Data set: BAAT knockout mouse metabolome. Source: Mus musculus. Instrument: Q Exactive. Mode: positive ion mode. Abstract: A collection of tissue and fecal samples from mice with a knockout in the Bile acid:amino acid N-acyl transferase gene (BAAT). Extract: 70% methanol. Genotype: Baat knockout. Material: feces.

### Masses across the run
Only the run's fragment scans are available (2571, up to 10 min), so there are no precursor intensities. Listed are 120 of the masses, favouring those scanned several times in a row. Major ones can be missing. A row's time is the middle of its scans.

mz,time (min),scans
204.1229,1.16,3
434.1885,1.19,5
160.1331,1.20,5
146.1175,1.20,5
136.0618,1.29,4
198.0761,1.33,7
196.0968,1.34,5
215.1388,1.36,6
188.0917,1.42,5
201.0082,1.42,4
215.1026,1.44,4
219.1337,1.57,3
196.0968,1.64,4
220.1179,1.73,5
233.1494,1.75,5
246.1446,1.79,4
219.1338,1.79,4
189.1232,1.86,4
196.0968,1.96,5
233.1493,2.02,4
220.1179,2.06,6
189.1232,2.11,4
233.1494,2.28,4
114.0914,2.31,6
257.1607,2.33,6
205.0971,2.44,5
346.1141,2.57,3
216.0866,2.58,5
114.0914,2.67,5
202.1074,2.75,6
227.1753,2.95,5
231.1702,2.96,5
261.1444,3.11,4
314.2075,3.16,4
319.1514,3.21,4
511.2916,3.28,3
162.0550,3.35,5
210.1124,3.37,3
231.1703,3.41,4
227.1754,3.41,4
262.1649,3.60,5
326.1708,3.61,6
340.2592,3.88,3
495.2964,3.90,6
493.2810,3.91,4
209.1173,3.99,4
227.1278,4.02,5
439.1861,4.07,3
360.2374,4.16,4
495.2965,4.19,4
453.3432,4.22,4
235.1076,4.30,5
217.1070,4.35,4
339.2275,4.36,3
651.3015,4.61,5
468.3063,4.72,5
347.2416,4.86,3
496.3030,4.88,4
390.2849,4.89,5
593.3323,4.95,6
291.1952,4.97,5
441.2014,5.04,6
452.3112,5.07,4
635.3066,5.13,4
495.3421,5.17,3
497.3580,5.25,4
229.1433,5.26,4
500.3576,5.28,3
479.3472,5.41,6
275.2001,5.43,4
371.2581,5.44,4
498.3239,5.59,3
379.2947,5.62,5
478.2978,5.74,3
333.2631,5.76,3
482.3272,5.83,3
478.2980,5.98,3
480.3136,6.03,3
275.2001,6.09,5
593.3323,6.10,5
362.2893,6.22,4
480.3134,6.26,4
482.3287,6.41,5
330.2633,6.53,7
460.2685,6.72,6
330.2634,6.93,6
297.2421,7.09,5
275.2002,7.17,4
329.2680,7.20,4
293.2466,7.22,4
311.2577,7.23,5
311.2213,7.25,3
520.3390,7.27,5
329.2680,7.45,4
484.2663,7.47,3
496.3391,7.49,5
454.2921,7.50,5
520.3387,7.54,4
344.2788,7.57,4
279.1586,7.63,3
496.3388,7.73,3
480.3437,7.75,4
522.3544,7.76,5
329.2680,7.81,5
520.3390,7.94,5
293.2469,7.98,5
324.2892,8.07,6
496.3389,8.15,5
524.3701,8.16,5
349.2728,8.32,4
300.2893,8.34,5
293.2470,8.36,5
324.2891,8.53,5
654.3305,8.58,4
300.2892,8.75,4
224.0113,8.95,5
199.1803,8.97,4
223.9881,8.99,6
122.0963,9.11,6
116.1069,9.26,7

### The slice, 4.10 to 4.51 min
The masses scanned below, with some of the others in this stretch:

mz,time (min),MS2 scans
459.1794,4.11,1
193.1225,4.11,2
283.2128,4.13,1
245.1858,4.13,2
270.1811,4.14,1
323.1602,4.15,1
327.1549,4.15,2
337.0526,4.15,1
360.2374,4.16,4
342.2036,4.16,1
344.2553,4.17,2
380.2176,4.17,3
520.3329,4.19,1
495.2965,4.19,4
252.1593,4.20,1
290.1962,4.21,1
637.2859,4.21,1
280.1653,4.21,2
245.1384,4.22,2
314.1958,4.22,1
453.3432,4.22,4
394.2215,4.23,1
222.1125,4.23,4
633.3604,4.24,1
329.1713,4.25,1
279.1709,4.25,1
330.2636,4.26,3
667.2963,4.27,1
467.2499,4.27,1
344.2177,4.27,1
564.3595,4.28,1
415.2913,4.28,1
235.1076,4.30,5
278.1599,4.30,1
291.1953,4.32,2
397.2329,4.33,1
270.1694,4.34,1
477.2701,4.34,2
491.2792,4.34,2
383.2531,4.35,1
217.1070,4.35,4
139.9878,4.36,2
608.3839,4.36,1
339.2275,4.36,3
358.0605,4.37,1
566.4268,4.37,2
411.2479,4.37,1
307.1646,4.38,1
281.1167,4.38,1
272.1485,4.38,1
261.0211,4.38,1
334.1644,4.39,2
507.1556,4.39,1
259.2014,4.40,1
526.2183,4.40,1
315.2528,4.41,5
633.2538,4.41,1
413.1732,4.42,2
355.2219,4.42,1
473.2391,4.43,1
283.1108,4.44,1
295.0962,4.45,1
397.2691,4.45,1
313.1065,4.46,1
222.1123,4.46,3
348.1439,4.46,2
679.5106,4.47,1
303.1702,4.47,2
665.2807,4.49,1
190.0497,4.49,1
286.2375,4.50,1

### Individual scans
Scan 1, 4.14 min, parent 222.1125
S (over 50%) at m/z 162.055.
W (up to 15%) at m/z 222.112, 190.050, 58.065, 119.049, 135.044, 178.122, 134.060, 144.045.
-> The ion is C12H16NO3+.
Peak assignments: 58.065: C3H8N+ | 119.049: C8H7O+ | 135.044: C8H7O2+ (C4H9NO lost) | 162.055: C9H8NO2+ (C3H8O lost) | 222.112: precursor

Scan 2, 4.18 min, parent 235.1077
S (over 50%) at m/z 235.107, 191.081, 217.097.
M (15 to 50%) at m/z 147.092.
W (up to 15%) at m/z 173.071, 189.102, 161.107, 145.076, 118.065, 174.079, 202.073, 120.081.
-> The ion is C12H15N2O3+. Class: Diazanaphthalenes.
Peak assignments: 118.065: C8H8N+ | 145.076: C9H9N2+ (C3H6O3 lost) | 147.092: C9H11N2+ (C3H4O3 lost) | 161.107: C10H13N2+ (C2H2O3 lost) | 173.071: C10H9N2O+ (C2H6O2 lost) | 189.102: C11H13N2O+ (CH2O2 lost) | 191.081: C10H11N2O2+ (C2H4O lost) | 217.097: C12H13N2O2+ (H2O lost) | 235.107: precursor

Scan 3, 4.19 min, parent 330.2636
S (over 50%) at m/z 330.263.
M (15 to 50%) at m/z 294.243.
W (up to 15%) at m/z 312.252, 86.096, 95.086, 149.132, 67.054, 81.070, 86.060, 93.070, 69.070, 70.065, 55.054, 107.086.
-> The ion is C18H36NO4+. This scan alone may not settle the call.
Peak assignments: 55.054: C4H7+ | 67.054: C5H7+ | 69.070: C5H9+ | 70.065: C4H8N+ | 81.070: C6H9+ | 86.060: C4H8NO+ | 86.096: C5H12N+ | 93.070: C7H9+ | 95.086: C7H11+ | 107.086: C8H11+ | 149.132: C11H17+ | 294.243: C18H32NO2+ (2 H2O lost) | 312.252: C18H34NO3+ (H2O lost) | 330.263: precursor

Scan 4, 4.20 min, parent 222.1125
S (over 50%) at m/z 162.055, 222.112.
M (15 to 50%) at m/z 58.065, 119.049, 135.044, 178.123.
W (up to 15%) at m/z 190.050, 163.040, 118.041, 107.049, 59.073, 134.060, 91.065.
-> The ion is C12H16NO3+.
Peak assignments: 58.065: C3H8N+ | 107.049: C7H7O+ | 118.041: C8H6O+• | 119.049: C8H7O+ | 134.060: C8H8NO+ (C4H8O2 lost) | 135.044: C8H7O2+ (C4H9NO lost) | 162.055: C9H8NO2+ (C3H8O lost) | 163.040: C9H7O3+ (C3H9N lost) | 178.123: C11H16NO+ (CO2 lost) | 222.112: precursor

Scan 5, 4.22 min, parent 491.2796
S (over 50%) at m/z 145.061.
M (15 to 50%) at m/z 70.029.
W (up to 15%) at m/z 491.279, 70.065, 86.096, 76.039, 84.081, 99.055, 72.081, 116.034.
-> Fragments with one fitting formula: 145.061 C5H9N2O3+, 99.055 C4H7N2O+, 86.096 C5H12N+, 84.081 C5H10N+, 76.039 C2H6NO2+, 70.065 C4H8N+, 70.029 C3H4NO+. No formula scored well. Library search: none.

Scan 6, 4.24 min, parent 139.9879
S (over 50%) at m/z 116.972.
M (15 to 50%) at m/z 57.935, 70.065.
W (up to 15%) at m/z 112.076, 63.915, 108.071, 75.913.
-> Likely inorganic or metal-containing ion. This scan alone may not settle the call.

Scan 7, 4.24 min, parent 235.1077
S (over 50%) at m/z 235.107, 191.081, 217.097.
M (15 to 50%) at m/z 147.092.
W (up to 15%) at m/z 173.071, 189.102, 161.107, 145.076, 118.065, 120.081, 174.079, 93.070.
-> The ion is C12H15N2O3+. Class: Diazanaphthalenes.
Peak assignments: 118.065: C8H8N+ | 145.076: C9H9N2+ (C3H6O3 lost) | 147.092: C9H11N2+ (C3H4O3 lost) | 161.107: C10H13N2+ (C2H2O3 lost) | 173.071: C10H9N2O+ (C2H6O2 lost) | 189.102: C11H13N2O+ (CH2O2 lost) | 191.081: C10H11N2O2+ (C2H4O lost) | 217.097: C12H13N2O2+ (H2O lost) | 235.107: precursor

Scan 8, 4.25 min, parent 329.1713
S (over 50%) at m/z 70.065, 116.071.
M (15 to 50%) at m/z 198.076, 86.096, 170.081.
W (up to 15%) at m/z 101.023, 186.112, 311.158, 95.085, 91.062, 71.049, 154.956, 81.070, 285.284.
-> Ion C15H25N2O6+, likely [M+H]+ of C15H24N2O6; structure open. Class: Carboxylic acids and derivatives.
Peak assignments: 70.065: C4H8N+ | 71.049: C4H7O+ | 81.070: C6H9+ | 86.096: C5H12N+ | 95.085: C7H11+ | 101.023: C4H5O3+ | 116.071: C5H10NO2+ | 170.081: C8H12NO3+ | 186.112: C9H16NO3+ | 198.076: C9H12NO4+

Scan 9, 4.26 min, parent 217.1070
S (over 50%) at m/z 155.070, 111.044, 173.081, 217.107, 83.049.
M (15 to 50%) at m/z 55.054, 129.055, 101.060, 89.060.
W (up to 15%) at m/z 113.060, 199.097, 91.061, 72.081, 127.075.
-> The ion is C10H17O5+.
Peak assignments: 55.054: C4H7+ | 83.049: C5H7O+ | 89.060: C4H9O2+ | 101.060: C5H9O2+ | 111.044: C6H7O2+ | 113.060: C6H9O2+ | 127.075: C7H11O2+ (C3H6O3 lost) | 129.055: C6H9O3+ (C4H8O2 lost) | 155.070: C8H11O3+ (C2H6O2 lost) | 173.081: C8H13O4+ (C2H4O lost) | 199.097: C10H15O4+ (H2O lost) | 217.107: precursor

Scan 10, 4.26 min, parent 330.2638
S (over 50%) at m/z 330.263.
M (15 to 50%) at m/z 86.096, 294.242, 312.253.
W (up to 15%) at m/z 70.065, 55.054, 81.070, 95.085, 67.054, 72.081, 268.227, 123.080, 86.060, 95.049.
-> The ion is C18H36NO4+.
Peak assignments: 55.054: C4H7+ | 67.054: C5H7+ | 70.065: C4H8N+ | 72.081: C4H10N+ | 81.070: C6H9+ | 86.060: C4H8NO+ | 86.096: C5H12N+ | 95.049: C6H7O+ | 95.085: C7H11+ | 123.080: C8H11O+ | 268.227: C16H30NO2+ (C2H6O2 lost) | 294.242: C18H32NO2+ (2 H2O lost) | 312.253: C18H34NO3+ (H2O lost) | 330.263: precursor

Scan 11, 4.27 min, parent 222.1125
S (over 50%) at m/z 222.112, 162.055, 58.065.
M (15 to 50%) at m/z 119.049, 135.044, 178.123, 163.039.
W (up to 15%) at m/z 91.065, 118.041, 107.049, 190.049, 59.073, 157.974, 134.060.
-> The ion is C12H16NO3+.
Peak assignments: 58.065: C3H8N+ | 107.049: C7H7O+ | 118.041: C8H6O+• | 119.049: C8H7O+ | 134.060: C8H8NO+ (C4H8O2 lost) | 135.044: C8H7O2+ (C4H9NO lost) | 162.055: C9H8NO2+ (C3H8O lost) | 163.039: C9H7O3+ (C3H9N lost) | 178.123: C11H16NO+ (CO2 lost) | 222.112: precursor

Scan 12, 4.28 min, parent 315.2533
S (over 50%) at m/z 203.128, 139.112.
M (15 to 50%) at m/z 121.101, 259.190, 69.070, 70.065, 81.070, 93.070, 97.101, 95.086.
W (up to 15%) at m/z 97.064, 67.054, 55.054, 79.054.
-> [M+H]+, C18H34O4, CCCCOC(=O)CCCCCCCCC(=O)OCCCC, Dibutyl sebacate [level 2] Regioisomers cannot be ruled out by MS2. Compound class: Fatty Acyls.
Peak assignments: 55.054: C4H7+ | 67.054: C5H7+ | 69.070: C5H9+ | 79.054: C6H7+ | 81.070: C6H9+ | 93.070: C7H9+ | 95.086: C7H11+ | 97.064: C6H9O+ | 97.101: C7H13+ | 121.101: C9H13+ | 139.112: C9H15O+ | 203.128: C10H19O4+ | 259.190: C14H27O4+ (piece *OC(=O)CCCCCCCCC(=O)OCCCC)

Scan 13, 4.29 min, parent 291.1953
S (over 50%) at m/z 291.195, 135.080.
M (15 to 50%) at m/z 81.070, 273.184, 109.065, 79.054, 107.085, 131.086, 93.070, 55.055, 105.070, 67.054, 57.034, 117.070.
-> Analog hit: FA 18:3;O2 | [M+H-H2O]+ | delta -2.0157 | -H2. That gives C18H27O3+. Treat the relationship as a lead only.
Peak assignments: 55.055: C4H7+ | 57.034: C3H5O+ | 67.054: C5H7+ | 79.054: C6H7+ | 81.070: C6H9+ | 93.070: C7H9+ | 105.070: C8H9+ | 107.085: C8H11+ | 109.065: C7H9O+ | 117.070: C9H9+ | 131.086: C10H11+ | 135.080: C9H11O+ | 273.184: C18H25O2+ (H2O lost) | 291.195: precursor

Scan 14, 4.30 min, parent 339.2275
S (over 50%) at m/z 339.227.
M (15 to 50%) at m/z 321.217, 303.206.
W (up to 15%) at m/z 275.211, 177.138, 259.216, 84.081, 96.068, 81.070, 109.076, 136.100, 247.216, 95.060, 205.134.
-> The ion is C18H31N2O4+.
Peak assignments: 81.070: C6H9+ | 84.081: C5H10N+ | 95.060: C5H7N2+ | 109.076: C6H9N2+ | 177.138: C11H17N2+ | 205.134: C12H17N2O+ | 247.216: C16H27N2+ (C2H4O4 lost) | 259.216: C17H27N2+ (CH4O4 lost) | 275.211: C17H27N2O+ (CH2O2 + H2O lost) | 303.206: C18H27N2O2+ (2 H2O lost) | 321.217: C18H29N2O3+ (H2O lost) | 339.227: precursor

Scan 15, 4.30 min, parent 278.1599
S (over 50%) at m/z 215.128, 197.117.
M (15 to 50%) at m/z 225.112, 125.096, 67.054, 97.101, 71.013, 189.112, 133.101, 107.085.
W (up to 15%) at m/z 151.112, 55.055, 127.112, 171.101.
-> Ion C12H24NO6+, likely [M+NH4]+ of C12H20O6; structure open.
Peak assignments: 55.055: C4H7+ | 67.054: C5H7+ | 71.013: C3H3O2+ | 97.101: C7H13+ | 107.085: C8H11+ | 125.096: C8H13O+ | 127.112: C8H15O+ | 133.101: C10H13+ | 151.112: C10H15O+ | 171.101: C9H15O3+ | 189.112: C9H17O4+ (C3H7NO2 lost) | 197.117: C11H17O3+ | 215.128: C11H19O4+ (CH5NO2 lost) | 225.112: C12H17O4+ (2 H2O + NH3 lost)
Chance of each structure for C12H20O6 [M+NH4]+: O=C(O)CCCCCCCC(=O)CC(O)C(=O)O (in silico) 14% | 8-[(2S,4S)-2,4-dihydroxy-3-oxooxolan-2-yl]octanoic acid, O=C(O)CCCCCCCC1(O)OCC(O)C1=O 9% | not listed 77%

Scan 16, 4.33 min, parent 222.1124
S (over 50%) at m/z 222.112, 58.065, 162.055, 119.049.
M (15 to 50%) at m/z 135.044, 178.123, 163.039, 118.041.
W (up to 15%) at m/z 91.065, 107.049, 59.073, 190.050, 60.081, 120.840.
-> The ion is C12H16NO3+.
Peak assignments: 58.065: C3H8N+ | 60.081: C3H10N+ | 107.049: C7H7O+ | 118.041: C8H6O+• | 119.049: C8H7O+ | 135.044: C8H7O2+ (C4H9NO lost) | 162.055: C9H8NO2+ (C3H8O lost) | 163.039: C9H7O3+ (C3H9N lost) | 178.123: C11H16NO+ (CO2 lost) | 222.112: precursor

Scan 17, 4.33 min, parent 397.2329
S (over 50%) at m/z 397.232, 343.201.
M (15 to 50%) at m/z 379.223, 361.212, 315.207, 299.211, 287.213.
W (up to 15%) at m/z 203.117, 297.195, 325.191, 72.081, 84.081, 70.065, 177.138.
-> Ion C20H33N2O6+, likely [M+H]+ of C20H32N2O6; structure open.
Peak assignments: 70.065: C4H8N+ | 72.081: C4H10N+ | 84.081: C5H10N+ | 177.138: C11H17N2+ | 203.117: C12H15N2O+ | 297.195: C19H25N2O+ | 299.211: C19H27N2O+ | 315.207: C19H27N2O2+ | 325.191: C20H25N2O2+ | 343.201: C20H27N2O3+ (3 H2O lost) | 361.212: C20H29N2O4+ (2 H2O lost) | 379.223: C20H31N2O5+ (H2O lost) | 397.232: precursor

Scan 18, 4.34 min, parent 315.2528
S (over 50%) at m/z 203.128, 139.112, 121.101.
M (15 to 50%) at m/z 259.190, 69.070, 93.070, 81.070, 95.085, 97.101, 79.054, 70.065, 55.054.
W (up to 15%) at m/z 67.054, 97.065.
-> Putatively Dibutyl sebacate (C18H34O4, [M+H]+): CCCCOC(=O)CCCCCCCCC(=O)OCCCC. Compound class: Fatty Acyls.
Peak assignments: 55.054: C4H7+ | 67.054: C5H7+ | 69.070: C5H9+ | 79.054: C6H7+ | 81.070: C6H9+ | 93.070: C7H9+ | 95.085: C7H11+ | 97.065: C6H9O+ | 97.101: C7H13+ | 121.101: C9H13+ | 139.112: C9H15O+ | 203.128: C10H19O4+ | 259.190: C14H27O4+ (piece *OC(=O)CCCCCCCCC(=O)OCCCC)

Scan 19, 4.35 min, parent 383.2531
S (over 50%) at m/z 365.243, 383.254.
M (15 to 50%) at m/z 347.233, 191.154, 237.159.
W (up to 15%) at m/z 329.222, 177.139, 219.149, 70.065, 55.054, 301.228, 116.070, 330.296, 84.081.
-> Ion C20H35N2O5+, likely [M+H]+ of C20H34N2O5; structure open.
Peak assignments: 55.054: C4H7+ | 70.065: C4H8N+ | 84.081: C5H10N+ | 116.070: C5H10NO2+ | 177.139: C11H17N2+ | 191.154: C12H19N2+ | 219.149: C13H19N2O+ | 237.159: C13H21N2O2+ | 301.228: C19H29N2O+ | 329.222: C20H29N2O2+ (3 H2O lost) | 347.233: C20H31N2O3+ (2 H2O lost) | 365.243: C20H33N2O4+ (H2O lost) | 383.254: precursor
Chance of each structure for C20H34N2O5 [M+H]+: CCCCCC(O)c1c(C=CC(O)C(O)CCCC(=O)OC)nc(C)n1C 18% | CC1(C(O)CCN2C(=O)NC(=O)C2CCCCCCC(=O)O)CCCCC1 6% | CC1(CCCCCCC(=O)O)C(=O)NC(=O)N1CCC(O)C1CCCCC1 6% | CC1CCC(C(O)CCn2c(CCCCCCC(=O)O)c(O)[nH]c2=O)CC1 4% | not listed 66%

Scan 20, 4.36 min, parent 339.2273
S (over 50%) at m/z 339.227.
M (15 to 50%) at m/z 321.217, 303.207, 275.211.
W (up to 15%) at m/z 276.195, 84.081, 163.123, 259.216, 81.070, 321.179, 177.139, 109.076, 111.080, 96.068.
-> The ion is C18H31N2O4+.
Peak assignments: 81.070: C6H9+ | 84.081: C5H10N+ | 109.076: C6H9N2+ | 111.080: C7H11O+ | 163.123: C10H15N2+ | 177.139: C11H17N2+ | 259.216: C17H27N2+ (CH4O4 lost) | 275.211: C17H27N2O+ (CH2O2 + H2O lost) | 276.195: C17H26NO2+ (CH5NO2 lost) | 303.207: C18H27N2O2+ (2 H2O lost) | 321.217: C18H29N2O3+ (H2O lost) | 339.227: precursor

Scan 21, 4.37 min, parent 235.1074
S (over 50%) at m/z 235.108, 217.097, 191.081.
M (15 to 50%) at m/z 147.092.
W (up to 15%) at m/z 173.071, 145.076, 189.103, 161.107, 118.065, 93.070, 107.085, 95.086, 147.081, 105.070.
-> Tentatively 4-(2-hydroxyethyl)-6,7-dimethyl-1H-quinoxaline-2,3-dione, Cc1cc2[nH]c(=O)c(=O)n(CCO)c2cc1C (C12H14N2O3, [M+H]+).
Peak assignments: 93.070: C7H9+ | 95.086: C7H11+ | 105.070: C8H9+ | 107.085: C8H11+ | 118.065: C8H8N+ | 145.076: C9H9N2+ (C3H6O3 lost) | 147.081: C10H11O+ (C2H4N2O2 lost) | 147.092: C9H11N2+ (C3H4O3 lost) | 161.107: C10H13N2+ (C2H2O3 lost) | 173.071: C10H9N2O+ (C2H6O2 lost) | 189.103: C11H13N2O+ (CH2O2 lost) | 191.081: C10H11N2O2+ (C2H4O lost) | 217.097: C12H13N2O2+ (H2O lost) | 235.108: precursor
Chance of each structure for C12H14N2O3 [M+H]+: 4-(2-hydroxyethyl)-6,7-dimethyl-1H-quinoxaline-2,3-dione, Cc1cc2[nH]c(=O)c(=O)n(CCO)c2cc1C 57% | not listed 43%

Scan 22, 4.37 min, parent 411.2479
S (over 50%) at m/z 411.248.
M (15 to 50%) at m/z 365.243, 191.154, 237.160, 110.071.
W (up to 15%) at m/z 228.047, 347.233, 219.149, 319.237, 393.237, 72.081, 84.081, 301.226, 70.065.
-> Ion formula probably C21H35N2O6+.
Peak assignments: 70.065: C4H8N+ | 72.081: C4H10N+ | 84.081: C5H10N+ | 191.154: C12H19N2+ | 219.149: C13H19N2O+ | 237.160: C13H21N2O2+ | 301.226: C19H29N2O+ | 319.237: C19H31N2O2+ (C2H4O4 lost) | 347.233: C20H31N2O3+ (CH2O2 + H2O lost) | 365.243: C20H33N2O4+ (CH2O2 lost) | 393.237: C21H33N2O5+ (H2O lost) | 411.248: precursor

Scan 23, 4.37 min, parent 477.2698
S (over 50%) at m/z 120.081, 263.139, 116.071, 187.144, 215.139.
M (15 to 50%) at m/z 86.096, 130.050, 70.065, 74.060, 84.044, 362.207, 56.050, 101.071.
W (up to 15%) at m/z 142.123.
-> Ion C24H37N4O6+, likely [M+H]+ of C24H36N4O6; structure open. Class: Polypeptides.
Peak assignments: 56.050: C3H6N+ | 70.065: C4H8N+ | 74.060: C3H8NO+ | 84.044: C4H6NO+ | 86.096: C5H12N+ | 101.071: C4H9N2O+ | 116.071: C5H10NO2+ | 120.081: C8H10N+ | 130.050: C5H8NO3+ | 142.123: C8H16NO+ | 187.144: C9H19N2O2+ | 215.139: C10H19N2O3+ | 263.139: C14H19N2O3+ | 362.207: C19H28N3O4+
Chance of each structure for C24H36N4O6 [M+H]+: CCC(C)C(NC(=O)C(N)C(C)O)C(=O)NC(Cc1ccccc1)C(=O)N1CCCC1C(=O)O (in silico) 19% | CC(C)CC(NC(=O)C(N)C(C)O)C(=O)NC(Cc1ccccc1)C(=O)N1CCCC1C(=O)O (in silico) 3% | not listed 78%

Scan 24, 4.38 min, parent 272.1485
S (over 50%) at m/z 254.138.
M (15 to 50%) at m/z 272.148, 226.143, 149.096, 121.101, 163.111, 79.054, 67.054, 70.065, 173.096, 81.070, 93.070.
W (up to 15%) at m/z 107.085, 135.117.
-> The ion is C13H22NO5+.
Peak assignments: 67.054: C5H7+ | 70.065: C4H8N+ | 79.054: C6H7+ | 81.070: C6H9+ | 93.070: C7H9+ | 107.085: C8H11+ | 121.101: C9H13+ | 135.117: C10H15+ | 149.096: C10H13O+ | 163.111: C11H15O+ | 173.096: C12H13O+ | 226.143: C12H20NO3+ (CH2O2 lost) | 254.138: C13H20NO4+ (H2O lost) | 272.148: precursor

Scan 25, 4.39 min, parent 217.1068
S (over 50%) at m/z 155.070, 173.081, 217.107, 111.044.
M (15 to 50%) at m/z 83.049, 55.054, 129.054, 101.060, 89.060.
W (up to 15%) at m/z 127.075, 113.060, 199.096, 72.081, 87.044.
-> The ion is C10H17O5+.
Peak assignments: 55.054: C4H7+ | 83.049: C5H7O+ | 87.044: C4H7O2+ | 89.060: C4H9O2+ | 101.060: C5H9O2+ | 111.044: C6H7O2+ | 113.060: C6H9O2+ | 127.075: C7H11O2+ (C3H6O3 lost) | 129.054: C6H9O3+ (C4H8O2 lost) | 155.070: C8H11O3+ (C2H6O2 lost) | 173.081: C8H13O4+ (C2H4O lost) | 199.096: C10H15O4+ (H2O lost) | 217.107: precursor

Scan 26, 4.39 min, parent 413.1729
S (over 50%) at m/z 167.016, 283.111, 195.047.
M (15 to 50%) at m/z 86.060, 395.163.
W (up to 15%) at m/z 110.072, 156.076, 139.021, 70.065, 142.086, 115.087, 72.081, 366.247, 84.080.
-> Ion C19H29N2O6S+, likely [M+H]+ of C19H28N2O6S; structure open.
Peak assignments: 70.065: C4H8N+ | 72.081: C4H10N+ | 84.080: C5H10N+ | 86.060: C4H8NO+ | 115.087: C5H11N2O+ | 139.021: C7H7OS+ | 142.086: C7H12NO2+ | 167.016: C8H7O2S+ | 195.047: C10H11O2S+ | 283.111: C13H19N2O3S+ | 395.163: C19H27N2O5S+ (H2O lost)

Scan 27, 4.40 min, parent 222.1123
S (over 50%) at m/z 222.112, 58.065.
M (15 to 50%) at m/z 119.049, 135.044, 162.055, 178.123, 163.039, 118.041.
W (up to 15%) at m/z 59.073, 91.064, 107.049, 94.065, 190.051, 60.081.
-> The ion is C12H16NO3+.
Peak assignments: 58.065: C3H8N+ | 60.081: C3H10N+ | 94.065: C6H8N+ | 107.049: C7H7O+ | 118.041: C8H6O+• | 119.049: C8H7O+ | 135.044: C8H7O2+ (C4H9NO lost) | 162.055: C9H8NO2+ (C3H8O lost) | 163.039: C9H7O3+ (C3H9N lost) | 178.123: C11H16NO+ (CO2 lost) | 222.112: precursor

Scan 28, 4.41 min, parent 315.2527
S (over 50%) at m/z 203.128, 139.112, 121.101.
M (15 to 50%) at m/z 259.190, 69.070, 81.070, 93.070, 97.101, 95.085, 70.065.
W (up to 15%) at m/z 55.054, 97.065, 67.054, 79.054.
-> Neutral formula C18H34O4 ([M+H]+); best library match Dibutyl sebacate, SMILES CCCCOC(=O)CCCCCCCCC(=O)OCCCC.
Peak assignments: 55.054: C4H7+ | 67.054: C5H7+ | 69.070: C5H9+ | 79.054: C6H7+ | 81.070: C6H9+ | 93.070: C7H9+ | 95.085: C7H11+ | 97.065: C6H9O+ | 97.101: C7H13+ | 121.101: C9H13+ | 139.112: C9H15O+ | 203.128: C10H19O4+ | 259.190: C14H27O4+ (piece *OC(=O)CCCCCCCCC(=O)OCCCC)

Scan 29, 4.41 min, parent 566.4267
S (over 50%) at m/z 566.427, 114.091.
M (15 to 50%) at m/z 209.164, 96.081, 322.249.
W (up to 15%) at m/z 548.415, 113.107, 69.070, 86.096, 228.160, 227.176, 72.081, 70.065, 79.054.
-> Ion formula probably C30H56N5O5+. Class: Lactams.
Peak assignments: 69.070: C5H9+ | 70.065: C4H8N+ | 72.081: C4H10N+ | 79.054: C6H7+ | 86.096: C5H12N+ | 96.081: C6H10N+ | 113.107: C6H13N2+ | 114.091: C6H12NO+ | 209.164: C12H21N2O+ | 227.176: C12H23N2O2+ | 228.160: C12H22NO3+ | 322.249: C18H32N3O2+ | 548.415: C30H54N5O4+ (H2O lost) | 566.427: precursor
Chance of each structure for C30H55N5O5 [M+H]+: O=C1CCCCCNC(=O)CCCCCNC(=O)CCCCCNC(=O)CCCCCNC(=O)CCCCCN1 48% | not listed 52%

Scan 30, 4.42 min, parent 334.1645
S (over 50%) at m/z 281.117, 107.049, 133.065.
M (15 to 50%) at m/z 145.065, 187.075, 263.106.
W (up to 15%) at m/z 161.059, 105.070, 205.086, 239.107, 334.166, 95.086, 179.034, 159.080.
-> Ion C18H24NO5+, likely [M+NH4]+ of C18H20O5; structure open.
Peak assignments: 95.086: C7H11+ | 105.070: C8H9+ | 107.049: C7H7O+ | 133.065: C9H9O+ | 145.065: C10H9O+ | 159.080: C11H11O+ | 161.059: C10H9O2+ | 179.034: C9H7O4+ | 187.075: C12H11O2+ | 205.086: C12H13O3+ | 239.107: C16H15O2+ | 263.106: C18H15O2+ | 281.117: C18H17O3+ (2 H2O + NH3 lost) | 334.166: precursor

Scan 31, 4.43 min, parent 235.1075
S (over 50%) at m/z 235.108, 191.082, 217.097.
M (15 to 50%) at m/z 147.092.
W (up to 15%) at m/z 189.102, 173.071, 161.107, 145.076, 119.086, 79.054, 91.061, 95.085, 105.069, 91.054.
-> Tentatively 4-(2-hydroxyethyl)-6,7-dimethyl-1H-quinoxaline-2,3-dione, Cc1cc2[nH]c(=O)c(=O)n(CCO)c2cc1C (C12H14N2O3, [M+H]+).
Peak assignments: 79.054: C6H7+ | 91.054: C7H7+ | 95.085: C7H11+ | 105.069: C8H9+ | 119.086: C9H11+ | 145.076: C9H9N2+ (C3H6O3 lost) | 147.092: C9H11N2+ (C3H4O3 lost) | 161.107: C10H13N2+ (C2H2O3 lost) | 173.071: C10H9N2O+ (C2H6O2 lost) | 189.102: C11H13N2O+ (CH2O2 lost) | 191.082: C10H11N2O2+ (C2H4O lost) | 217.097: C12H13N2O2+ (H2O lost) | 235.108: precursor
Chance of each structure for C12H14N2O3 [M+H]+: 4-(2-hydroxyethyl)-6,7-dimethyl-1H-quinoxaline-2,3-dione, Cc1cc2[nH]c(=O)c(=O)n(CCO)c2cc1C 56% | not listed 44%

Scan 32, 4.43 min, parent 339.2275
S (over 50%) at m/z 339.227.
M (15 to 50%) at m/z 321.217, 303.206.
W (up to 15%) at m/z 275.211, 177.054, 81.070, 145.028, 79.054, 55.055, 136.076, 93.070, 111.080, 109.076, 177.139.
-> The ion is C18H31N2O4+.
Peak assignments: 55.055: C4H7+ | 79.054: C6H7+ | 81.070: C6H9+ | 93.070: C7H9+ | 109.076: C6H9N2+ | 111.080: C7H11O+ | 136.076: C8H10NO+ | 145.028: C9H5O2+ | 177.054: C10H9O3+ | 177.139: C11H17N2+ | 275.211: C17H27N2O+ (CH2O2 + H2O lost) | 303.206: C18H27N2O2+ (2 H2O lost) | 321.217: C18H29N2O3+ (H2O lost) | 339.227: precursor
Chance of each structure for C18H30N2O4 [M+H]+: O=C(O)CCCCCCCC1=NN=C1CCCCCCCC(=O)O (in silico) 7% | 9,13-dinitrosooctadeca-9,12-dienoic acid, CCCCCC(=CCC=C(CCCCCCCC(=O)O)N=O)N=O 3% | not listed 90%

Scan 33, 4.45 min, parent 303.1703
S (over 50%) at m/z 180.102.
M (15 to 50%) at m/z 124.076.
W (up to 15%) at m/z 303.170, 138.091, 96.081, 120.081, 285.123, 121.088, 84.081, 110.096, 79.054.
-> The ion is C17H23N2O3+.
Peak assignments: 84.081: C5H10N+ | 96.081: C6H10N+ | 120.081: C8H10N+ | 124.076: C7H10NO+ | 138.091: C8H12NO+ | 180.102: C10H14NO2+ | 303.170: precursor

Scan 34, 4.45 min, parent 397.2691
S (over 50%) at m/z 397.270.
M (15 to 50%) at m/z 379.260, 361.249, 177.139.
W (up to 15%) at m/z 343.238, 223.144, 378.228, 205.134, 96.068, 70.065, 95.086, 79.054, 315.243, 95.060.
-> The ion is C21H37N2O5+.
Peak assignments: 70.065: C4H8N+ | 79.054: C6H7+ | 95.060: C5H7N2+ | 95.086: C7H11+ | 177.139: C11H17N2+ | 205.134: C12H17N2O+ | 223.144: C12H19N2O2+ | 315.243: C20H31N2O+ | 343.238: C21H31N2O2+ (3 H2O lost) | 361.249: C21H33N2O3+ (2 H2O lost) | 379.260: C21H35N2O4+ (H2O lost) | 397.270: precursor

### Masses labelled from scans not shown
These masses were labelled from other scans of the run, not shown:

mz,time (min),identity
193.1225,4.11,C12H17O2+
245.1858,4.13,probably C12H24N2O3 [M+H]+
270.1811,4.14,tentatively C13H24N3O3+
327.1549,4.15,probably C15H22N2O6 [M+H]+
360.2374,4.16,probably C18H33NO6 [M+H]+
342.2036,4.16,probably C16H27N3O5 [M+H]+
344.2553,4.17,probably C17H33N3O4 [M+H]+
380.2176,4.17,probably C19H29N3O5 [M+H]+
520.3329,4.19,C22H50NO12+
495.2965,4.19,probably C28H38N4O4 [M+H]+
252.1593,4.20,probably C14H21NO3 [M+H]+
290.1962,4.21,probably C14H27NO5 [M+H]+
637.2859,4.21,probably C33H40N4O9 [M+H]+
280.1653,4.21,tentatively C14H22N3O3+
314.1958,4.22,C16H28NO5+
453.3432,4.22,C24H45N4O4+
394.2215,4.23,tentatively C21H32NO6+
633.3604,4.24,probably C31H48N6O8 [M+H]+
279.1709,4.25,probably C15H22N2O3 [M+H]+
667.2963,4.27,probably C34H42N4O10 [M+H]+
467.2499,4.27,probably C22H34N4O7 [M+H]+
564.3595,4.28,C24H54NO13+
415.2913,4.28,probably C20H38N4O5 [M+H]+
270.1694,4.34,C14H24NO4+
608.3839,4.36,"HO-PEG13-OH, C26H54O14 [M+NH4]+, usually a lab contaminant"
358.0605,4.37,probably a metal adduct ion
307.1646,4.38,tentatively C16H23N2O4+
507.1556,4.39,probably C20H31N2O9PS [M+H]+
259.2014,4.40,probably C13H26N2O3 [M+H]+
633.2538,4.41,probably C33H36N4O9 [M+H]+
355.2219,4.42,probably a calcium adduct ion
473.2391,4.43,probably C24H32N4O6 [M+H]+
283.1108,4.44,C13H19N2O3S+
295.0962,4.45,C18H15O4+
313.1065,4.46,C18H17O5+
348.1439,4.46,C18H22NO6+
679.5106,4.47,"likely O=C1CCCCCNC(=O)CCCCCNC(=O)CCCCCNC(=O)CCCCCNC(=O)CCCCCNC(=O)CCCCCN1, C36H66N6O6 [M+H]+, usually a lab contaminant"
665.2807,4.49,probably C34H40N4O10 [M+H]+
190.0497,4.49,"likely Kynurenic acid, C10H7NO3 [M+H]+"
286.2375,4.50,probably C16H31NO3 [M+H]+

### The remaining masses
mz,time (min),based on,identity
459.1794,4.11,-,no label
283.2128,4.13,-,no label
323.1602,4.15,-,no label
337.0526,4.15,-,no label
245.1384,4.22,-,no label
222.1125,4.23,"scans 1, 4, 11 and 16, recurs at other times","C12H16NO3+ (perhaps background, or a peak's tail)"
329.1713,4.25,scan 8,probably C15H24N2O6 [M+H]+
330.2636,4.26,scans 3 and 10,probably C18H36NO4+
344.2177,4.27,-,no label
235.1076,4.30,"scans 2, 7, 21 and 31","tentatively 4-(2-hydroxyethyl)-6,7-dimethyl-1H-quinoxaline-2,3-dione, C12H14N2O3 [M+H]+"
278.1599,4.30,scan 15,probably C12H20O6 [M+NH4]+
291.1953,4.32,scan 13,C18H27O3+
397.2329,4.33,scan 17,probably C20H32N2O6 [M+H]+
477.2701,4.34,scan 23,probably C24H36N4O6 [M+H]+
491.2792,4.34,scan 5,no label
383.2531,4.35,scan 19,probably C20H34N2O5 [M+H]+
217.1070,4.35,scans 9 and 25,C10H17O5+
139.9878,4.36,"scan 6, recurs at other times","probably an inorganic or metal-containing ion (perhaps background, or a peak's tail)"
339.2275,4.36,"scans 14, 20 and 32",C18H31N2O4+
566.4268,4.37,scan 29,tentatively C30H56N5O5+
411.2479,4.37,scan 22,tentatively C21H35N2O6+
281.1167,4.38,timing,probably [M+H-2H2O]+ of the molecule that gives 334.1644 (C18H20O5)
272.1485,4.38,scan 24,C13H22NO5+
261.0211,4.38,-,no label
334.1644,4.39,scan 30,probably C18H20O5 [M+NH4]+
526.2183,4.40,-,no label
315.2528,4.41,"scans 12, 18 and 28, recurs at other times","putatively Dibutyl sebacate, C18H34O4 [M+H]+, usually a lab contaminant (perhaps background, or a peak's tail)"
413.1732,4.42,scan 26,probably C19H28N2O6S [M+H]+
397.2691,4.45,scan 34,C21H37N2O5+
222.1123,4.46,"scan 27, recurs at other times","C12H16NO3+ (perhaps background, or a peak's tail)"
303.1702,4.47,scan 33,C17H23N2O3+

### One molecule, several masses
- At 4.39 min, 2 masses probably come from one molecule, C18H20O5: 334.1644 [M+NH4]+ and 281.1167 [M+H-2H2O]+.